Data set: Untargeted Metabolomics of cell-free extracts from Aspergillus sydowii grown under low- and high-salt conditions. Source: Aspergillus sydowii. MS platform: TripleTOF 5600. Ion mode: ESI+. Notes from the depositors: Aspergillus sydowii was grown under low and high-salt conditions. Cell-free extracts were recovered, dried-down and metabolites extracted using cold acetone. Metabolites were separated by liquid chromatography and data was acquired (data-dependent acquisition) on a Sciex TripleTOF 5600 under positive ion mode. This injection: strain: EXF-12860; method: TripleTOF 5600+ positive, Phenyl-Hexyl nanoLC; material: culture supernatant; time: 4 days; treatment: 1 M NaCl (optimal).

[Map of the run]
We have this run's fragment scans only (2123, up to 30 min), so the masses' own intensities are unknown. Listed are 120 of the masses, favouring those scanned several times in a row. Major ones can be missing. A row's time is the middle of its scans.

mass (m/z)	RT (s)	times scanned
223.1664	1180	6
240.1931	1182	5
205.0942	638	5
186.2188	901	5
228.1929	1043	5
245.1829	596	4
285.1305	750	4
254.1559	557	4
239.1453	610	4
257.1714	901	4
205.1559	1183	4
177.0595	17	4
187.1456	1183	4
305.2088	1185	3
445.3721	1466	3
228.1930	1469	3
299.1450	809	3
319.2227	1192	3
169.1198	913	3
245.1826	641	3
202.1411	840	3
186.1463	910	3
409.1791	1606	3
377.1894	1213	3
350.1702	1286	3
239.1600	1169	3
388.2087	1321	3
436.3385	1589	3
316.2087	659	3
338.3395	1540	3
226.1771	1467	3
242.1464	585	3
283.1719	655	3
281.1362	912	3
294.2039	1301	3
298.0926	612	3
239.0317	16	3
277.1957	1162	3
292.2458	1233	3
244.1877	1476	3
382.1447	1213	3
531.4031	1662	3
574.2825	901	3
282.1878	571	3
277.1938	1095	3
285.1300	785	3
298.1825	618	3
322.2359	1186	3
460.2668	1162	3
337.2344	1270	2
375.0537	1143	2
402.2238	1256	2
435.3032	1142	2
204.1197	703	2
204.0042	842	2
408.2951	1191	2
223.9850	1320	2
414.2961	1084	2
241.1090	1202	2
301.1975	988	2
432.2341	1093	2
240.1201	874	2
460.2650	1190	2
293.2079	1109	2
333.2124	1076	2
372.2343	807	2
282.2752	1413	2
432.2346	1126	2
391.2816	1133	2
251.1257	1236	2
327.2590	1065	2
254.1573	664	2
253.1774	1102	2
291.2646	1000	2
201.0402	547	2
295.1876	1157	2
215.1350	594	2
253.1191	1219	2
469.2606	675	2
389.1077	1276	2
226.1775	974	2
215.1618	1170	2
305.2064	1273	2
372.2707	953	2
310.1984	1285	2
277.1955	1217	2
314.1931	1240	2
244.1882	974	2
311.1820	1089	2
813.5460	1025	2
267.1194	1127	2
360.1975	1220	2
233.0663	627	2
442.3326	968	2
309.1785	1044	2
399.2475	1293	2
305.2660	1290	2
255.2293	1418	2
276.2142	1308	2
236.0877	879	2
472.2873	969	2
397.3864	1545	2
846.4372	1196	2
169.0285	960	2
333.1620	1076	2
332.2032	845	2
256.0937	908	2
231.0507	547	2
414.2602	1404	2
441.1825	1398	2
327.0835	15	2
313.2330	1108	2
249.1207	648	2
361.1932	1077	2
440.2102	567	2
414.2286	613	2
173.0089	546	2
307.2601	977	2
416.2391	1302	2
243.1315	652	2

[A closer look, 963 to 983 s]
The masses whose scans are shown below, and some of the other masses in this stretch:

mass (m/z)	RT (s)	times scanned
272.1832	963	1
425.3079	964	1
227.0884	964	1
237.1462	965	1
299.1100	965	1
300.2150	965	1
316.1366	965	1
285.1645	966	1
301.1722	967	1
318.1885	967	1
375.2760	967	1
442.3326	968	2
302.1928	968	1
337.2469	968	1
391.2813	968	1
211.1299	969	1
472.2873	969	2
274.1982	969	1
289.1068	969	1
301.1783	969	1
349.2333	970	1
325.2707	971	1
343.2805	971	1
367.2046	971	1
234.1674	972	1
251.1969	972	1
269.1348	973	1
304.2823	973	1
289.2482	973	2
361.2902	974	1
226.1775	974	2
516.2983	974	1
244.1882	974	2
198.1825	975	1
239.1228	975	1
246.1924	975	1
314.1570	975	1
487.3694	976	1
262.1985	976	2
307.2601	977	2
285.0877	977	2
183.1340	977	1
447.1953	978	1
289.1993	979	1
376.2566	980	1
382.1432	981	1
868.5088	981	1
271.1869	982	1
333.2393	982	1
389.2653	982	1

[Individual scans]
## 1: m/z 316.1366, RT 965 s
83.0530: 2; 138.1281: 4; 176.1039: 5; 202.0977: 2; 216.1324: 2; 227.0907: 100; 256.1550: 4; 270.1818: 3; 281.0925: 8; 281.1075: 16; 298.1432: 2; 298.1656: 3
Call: Ion formula C12H23NNaO7+; adduct and structure open. Another ion of the same compound would help confirm this.
Fragment ions: 176.1039 = C9H15NNaO+ | 138.1281 = C9H16N+

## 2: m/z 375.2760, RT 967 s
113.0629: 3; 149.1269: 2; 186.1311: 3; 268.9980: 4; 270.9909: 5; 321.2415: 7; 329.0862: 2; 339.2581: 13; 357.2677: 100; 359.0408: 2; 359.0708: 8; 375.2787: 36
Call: Precursor loses H2O to 357.2677, 2 H2O to 339.2581. Tentative formulas, best first: C21H35N4O2+, score 0.23.

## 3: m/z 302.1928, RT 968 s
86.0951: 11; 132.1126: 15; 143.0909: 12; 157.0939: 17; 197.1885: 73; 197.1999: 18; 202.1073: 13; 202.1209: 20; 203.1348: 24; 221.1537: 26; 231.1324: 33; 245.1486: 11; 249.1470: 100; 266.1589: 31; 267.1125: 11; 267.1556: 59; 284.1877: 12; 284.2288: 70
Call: Tentative composition C15H28NO5+. Another ion of the same compound would help confirm this.

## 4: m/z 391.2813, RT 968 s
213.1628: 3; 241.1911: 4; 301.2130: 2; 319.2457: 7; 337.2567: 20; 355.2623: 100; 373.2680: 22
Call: Ion formula C24H39O4+; adduct and structure open.
Fragment ions: 355.2623 = C24H35O2+ (2 H2O lost) | 337.2567 = C24H33O+ (3 H2O lost) | 319.2457 = C24H31+

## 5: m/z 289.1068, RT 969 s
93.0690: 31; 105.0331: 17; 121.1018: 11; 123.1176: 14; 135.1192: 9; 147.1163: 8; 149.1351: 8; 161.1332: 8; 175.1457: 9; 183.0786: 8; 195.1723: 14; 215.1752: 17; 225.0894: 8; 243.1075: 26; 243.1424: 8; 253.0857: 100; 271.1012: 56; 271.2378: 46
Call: Tentative composition C16H17O5+.

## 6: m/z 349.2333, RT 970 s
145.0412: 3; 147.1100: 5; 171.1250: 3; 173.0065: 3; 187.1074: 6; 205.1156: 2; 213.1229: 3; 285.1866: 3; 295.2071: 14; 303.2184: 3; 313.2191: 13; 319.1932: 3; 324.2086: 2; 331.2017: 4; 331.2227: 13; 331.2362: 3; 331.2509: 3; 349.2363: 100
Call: Ion formula C21H33O4+; adduct and structure open. This scan alone may not settle the call.

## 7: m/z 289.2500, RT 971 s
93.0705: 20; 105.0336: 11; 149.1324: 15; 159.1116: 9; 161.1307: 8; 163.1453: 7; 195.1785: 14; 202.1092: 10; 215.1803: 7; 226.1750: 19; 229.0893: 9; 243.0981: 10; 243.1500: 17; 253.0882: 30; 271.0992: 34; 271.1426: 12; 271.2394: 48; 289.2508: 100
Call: Tentative composition C20H33O+.

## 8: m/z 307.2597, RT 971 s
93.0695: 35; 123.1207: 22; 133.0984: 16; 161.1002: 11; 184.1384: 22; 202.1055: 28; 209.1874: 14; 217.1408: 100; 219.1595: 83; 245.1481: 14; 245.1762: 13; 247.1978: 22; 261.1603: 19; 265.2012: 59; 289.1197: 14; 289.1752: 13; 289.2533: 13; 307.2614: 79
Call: Tentative composition C20H35O2+. This scan alone may not settle the call. Much of the strong signal is not assigned to this ion.

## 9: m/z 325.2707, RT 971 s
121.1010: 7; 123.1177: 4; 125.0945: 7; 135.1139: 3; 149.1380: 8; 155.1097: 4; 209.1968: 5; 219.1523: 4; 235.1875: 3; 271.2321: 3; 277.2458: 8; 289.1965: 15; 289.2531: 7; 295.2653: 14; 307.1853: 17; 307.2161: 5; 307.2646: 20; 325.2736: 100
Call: Tentative composition C20H37O3+. This scan alone may not settle the call.

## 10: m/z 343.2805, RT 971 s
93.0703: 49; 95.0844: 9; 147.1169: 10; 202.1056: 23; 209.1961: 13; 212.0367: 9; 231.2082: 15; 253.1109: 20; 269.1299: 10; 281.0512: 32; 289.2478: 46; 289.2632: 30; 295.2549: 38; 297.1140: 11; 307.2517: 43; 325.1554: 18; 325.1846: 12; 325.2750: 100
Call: Tentative composition C20H39O4+. This scan alone may not settle the call.

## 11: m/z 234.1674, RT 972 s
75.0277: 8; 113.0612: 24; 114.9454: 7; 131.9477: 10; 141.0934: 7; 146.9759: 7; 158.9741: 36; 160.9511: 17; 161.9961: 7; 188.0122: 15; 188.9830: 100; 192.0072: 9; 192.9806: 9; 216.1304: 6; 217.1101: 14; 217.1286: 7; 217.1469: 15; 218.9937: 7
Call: Tentative composition C11H24NO4+. This scan alone may not settle the call. Much of the strong signal is not assigned to this ion.

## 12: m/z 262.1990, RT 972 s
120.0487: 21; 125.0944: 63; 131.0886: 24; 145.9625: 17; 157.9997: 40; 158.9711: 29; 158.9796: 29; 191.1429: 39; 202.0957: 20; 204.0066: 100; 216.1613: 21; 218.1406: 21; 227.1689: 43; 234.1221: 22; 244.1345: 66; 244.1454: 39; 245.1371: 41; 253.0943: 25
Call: Tentative composition C13H28NO4+. Another ion of the same compound would help confirm this.

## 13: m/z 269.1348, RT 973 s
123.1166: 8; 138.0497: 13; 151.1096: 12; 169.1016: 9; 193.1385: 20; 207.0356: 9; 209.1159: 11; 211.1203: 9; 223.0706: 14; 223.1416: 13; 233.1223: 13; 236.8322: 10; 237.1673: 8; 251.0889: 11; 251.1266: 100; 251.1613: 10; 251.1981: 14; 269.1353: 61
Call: Tentative composition C14H21O5+. This scan alone may not settle the call.

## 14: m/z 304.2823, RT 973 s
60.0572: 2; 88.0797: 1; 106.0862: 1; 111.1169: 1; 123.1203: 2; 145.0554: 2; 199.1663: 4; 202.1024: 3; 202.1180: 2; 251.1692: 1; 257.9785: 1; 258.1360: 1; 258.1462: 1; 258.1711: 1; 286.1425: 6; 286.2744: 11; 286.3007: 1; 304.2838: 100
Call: Precursor loses H2O to 286.2744. Fragments with one fitting formula: 106.0862 C4H12NO2+.

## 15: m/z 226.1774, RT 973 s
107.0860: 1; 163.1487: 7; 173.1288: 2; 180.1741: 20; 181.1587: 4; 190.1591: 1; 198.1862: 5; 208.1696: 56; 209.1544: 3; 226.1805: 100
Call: C13H24NO2+; most likely C13H23NO2 as [M+H]+. No structure assigned.
Fragment ions: 226.1805 = precursor | 209.1544 = C13H21O2+ (NH3 lost) | 208.1696 = C13H22NO+ (H2O lost) | 198.1862 = C12H24NO+ (CO lost) | 181.1587 = C12H21O+ (CH3NO lost) | 180.1741 = C12H22N+ (CH2O2 lost) | 163.1487 = C12H19+ (CH5NO2 lost)

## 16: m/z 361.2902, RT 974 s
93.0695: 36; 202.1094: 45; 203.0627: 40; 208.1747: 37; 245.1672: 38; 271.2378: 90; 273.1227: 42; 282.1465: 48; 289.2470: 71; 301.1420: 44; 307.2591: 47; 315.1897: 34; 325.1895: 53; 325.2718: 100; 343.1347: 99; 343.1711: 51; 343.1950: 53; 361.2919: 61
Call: Precursor loses 2 H2O to 325.2718, 3 H2O to 307.2591.

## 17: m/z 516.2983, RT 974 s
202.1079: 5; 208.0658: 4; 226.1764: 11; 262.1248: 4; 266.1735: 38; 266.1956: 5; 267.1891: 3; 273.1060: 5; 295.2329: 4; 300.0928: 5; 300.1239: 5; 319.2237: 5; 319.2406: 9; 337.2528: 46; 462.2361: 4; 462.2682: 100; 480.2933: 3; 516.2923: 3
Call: C26H46NO7S+; most likely C26H45NO7S as [M+H]+. No structure assigned.
Chance of each structure for C26H45NO7S [M+H]+: taurohyocholic acid, CC(CCC(=O)NCCS(=O)(=O)O)C1CCC2C3C(O)C(O)C4CC(O)CCC4(C)C3CCC12C 0.07 | CC(CCC(=O)NCCS(=O)(=O)O)C1CCC2C3(O)CCC4CC(O)CCC4(C)C3CC(O)C12C 0.06 | Taurocholic acid, CC(CCC(=O)NCCS(=O)(=O)O)C1CCC2C3C(O)CC4CC(O)CCC4(C)C3CC(O)C12C 0.05 | CC(CCC(=O)NCCS(=O)(=O)O)C1CCC2C3C(O)CC4CC(O)CCC4(C)C3C(O)CC12C 0.04 | other 0.78
Fragment ions: 462.2682 = C26H40NO4S+ (3 H2O lost) | 319.2406 = C24H31+ | 319.2237 = C20H31O3+ | 300.0928 = C13H18NO5S+ | 266.1735 = C15H24NO3+ | 208.0658 = C7H14NO4S+ | 202.1079 = C9H16NO4+

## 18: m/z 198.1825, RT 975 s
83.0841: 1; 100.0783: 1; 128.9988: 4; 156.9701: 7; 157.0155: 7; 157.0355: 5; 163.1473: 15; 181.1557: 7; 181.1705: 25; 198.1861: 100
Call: Ion formula C12H24NO+; adduct and structure open. This scan alone may not settle the call.

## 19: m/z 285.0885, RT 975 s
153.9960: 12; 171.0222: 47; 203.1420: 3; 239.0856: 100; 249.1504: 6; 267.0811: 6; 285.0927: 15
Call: C12H17N2O4S+; most likely C12H16N2O4S as [M+H]+. No structure assigned.
Chance of each structure for C12H16N2O4S [M+H]+: CCC(C)C(NC(=O)c1cc(C(N)=O)cs1)C(=O)O 0.19 | 3-methyl-2-[(2-nitrophenyl)sulfanylamino]pentanoic acid, CCC(C)C(NSc1ccccc1[N+](=O)[O-])C(=O)O 0.12 | other 0.69
Fragment ions: 285.0927 = precursor | 267.0811 = C12H15N2O3S+ (H2O lost) | 239.0856 = C11H15N2O2S+ (CH2O2 lost) | 171.0222 = C6H7N2O2S+ | 153.9960 = C6H4NO2S+

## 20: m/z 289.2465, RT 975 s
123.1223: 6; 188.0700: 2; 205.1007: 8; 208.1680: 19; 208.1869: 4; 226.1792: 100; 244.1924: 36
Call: C15H33N2O3+; most likely C15H29NO3 as [M+NH4]+. No structure assigned.
Chance of each structure for C15H29NO3 [M+NH4]+: N-Dodecanoyl-N-methylglycine, CCCCCCCCCCCC(=O)N(C)CC(=O)O 0.14 | 7-(octanoylamino)heptanoic acid, CCCCCCCC(=O)NCCCCCCC(=O)O 0.03 | 7-(octylamino)-7-oxoheptanoic acid, CCCCCCCCNC(=O)CCCCCC(=O)O 0.03 | other 0.80
Fragment ions: 244.1924 = C13H26NO3+ (C2H7N lost) | 226.1792 = C13H24NO2+ | 208.1680 = C13H22NO+

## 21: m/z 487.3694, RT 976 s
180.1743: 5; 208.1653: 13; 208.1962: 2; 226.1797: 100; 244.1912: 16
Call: Ion formula C26H51N2O6+; adduct and structure open.
Fragment ions: 244.1912 = C13H26NO3+ | 226.1797 = C13H24NO2+ | 180.1743 = C12H22N+

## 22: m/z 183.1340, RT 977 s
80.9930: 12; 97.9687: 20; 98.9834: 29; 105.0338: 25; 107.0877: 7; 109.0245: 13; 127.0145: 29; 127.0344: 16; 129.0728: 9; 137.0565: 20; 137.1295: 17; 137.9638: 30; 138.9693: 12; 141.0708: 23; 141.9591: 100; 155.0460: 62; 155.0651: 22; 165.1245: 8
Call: Precursor loses CH2O2 to 137.1295.

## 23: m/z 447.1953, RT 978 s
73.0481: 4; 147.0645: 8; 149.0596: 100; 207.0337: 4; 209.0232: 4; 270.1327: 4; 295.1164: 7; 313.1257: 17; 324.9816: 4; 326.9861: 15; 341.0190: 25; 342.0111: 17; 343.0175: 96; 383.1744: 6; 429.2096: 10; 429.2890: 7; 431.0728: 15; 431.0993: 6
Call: Tentative composition C24H31O8+. This scan alone may not settle the call.

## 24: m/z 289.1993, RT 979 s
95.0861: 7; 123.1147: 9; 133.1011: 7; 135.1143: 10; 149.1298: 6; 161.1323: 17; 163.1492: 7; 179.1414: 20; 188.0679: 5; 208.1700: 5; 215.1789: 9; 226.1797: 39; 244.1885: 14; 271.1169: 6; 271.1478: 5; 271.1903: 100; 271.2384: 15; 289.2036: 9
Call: Precursor loses H2O to 271.1903. Fragments with one fitting formula: 163.1492 C12H19+, 95.0861 C7H11+.

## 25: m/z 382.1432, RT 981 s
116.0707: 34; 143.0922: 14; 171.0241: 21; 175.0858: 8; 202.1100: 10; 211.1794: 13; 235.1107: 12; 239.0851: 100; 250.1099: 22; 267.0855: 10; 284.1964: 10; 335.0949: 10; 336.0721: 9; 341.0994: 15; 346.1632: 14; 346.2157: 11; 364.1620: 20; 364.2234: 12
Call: Fragments with one fitting formula: 116.0707 C5H10NO2+.

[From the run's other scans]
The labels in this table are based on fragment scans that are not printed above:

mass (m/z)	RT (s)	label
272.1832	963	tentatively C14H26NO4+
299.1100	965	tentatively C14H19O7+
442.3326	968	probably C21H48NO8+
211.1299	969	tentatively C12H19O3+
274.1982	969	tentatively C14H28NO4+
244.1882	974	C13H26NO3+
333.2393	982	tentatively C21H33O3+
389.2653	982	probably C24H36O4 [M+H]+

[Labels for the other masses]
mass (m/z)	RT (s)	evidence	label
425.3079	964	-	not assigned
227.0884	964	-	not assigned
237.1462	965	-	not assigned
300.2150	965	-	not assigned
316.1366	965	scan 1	probably C12H23NNaO7+
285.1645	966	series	probably a PEG-type polymer or detergent, one of a series with steps of C2H4O
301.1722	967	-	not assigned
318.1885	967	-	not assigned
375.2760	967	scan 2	not assigned
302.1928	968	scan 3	tentatively C15H28NO5+
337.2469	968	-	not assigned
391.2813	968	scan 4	C24H39O4+
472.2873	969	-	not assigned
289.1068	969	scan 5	tentatively C16H17O5+
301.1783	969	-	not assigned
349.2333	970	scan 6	probably C21H33O4+
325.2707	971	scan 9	tentatively C20H37O3+
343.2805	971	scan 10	tentatively C20H39O4+
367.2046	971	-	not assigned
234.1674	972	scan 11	tentatively C11H24NO4+ (the spectrum may be mixed)
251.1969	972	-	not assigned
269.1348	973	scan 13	tentatively C14H21O5+
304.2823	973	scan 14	not assigned
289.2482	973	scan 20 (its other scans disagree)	probably C15H29NO3 [M+NH4]+
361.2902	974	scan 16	not assigned
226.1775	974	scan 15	probably C13H23NO2 [M+H]+
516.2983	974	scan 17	probably C26H45NO7S [M+H]+
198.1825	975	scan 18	probably C12H24NO+
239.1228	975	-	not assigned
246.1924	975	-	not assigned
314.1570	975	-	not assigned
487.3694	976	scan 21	C26H51N2O6+
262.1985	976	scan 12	tentatively C13H28NO4+
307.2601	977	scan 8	tentatively C20H35O2+ (the spectrum may be mixed)
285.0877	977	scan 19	probably C12H16N2O4S [M+H]+
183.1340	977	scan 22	not assigned
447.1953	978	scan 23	tentatively C24H31O8+
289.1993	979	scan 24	not assigned
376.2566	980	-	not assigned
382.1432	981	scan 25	not assigned
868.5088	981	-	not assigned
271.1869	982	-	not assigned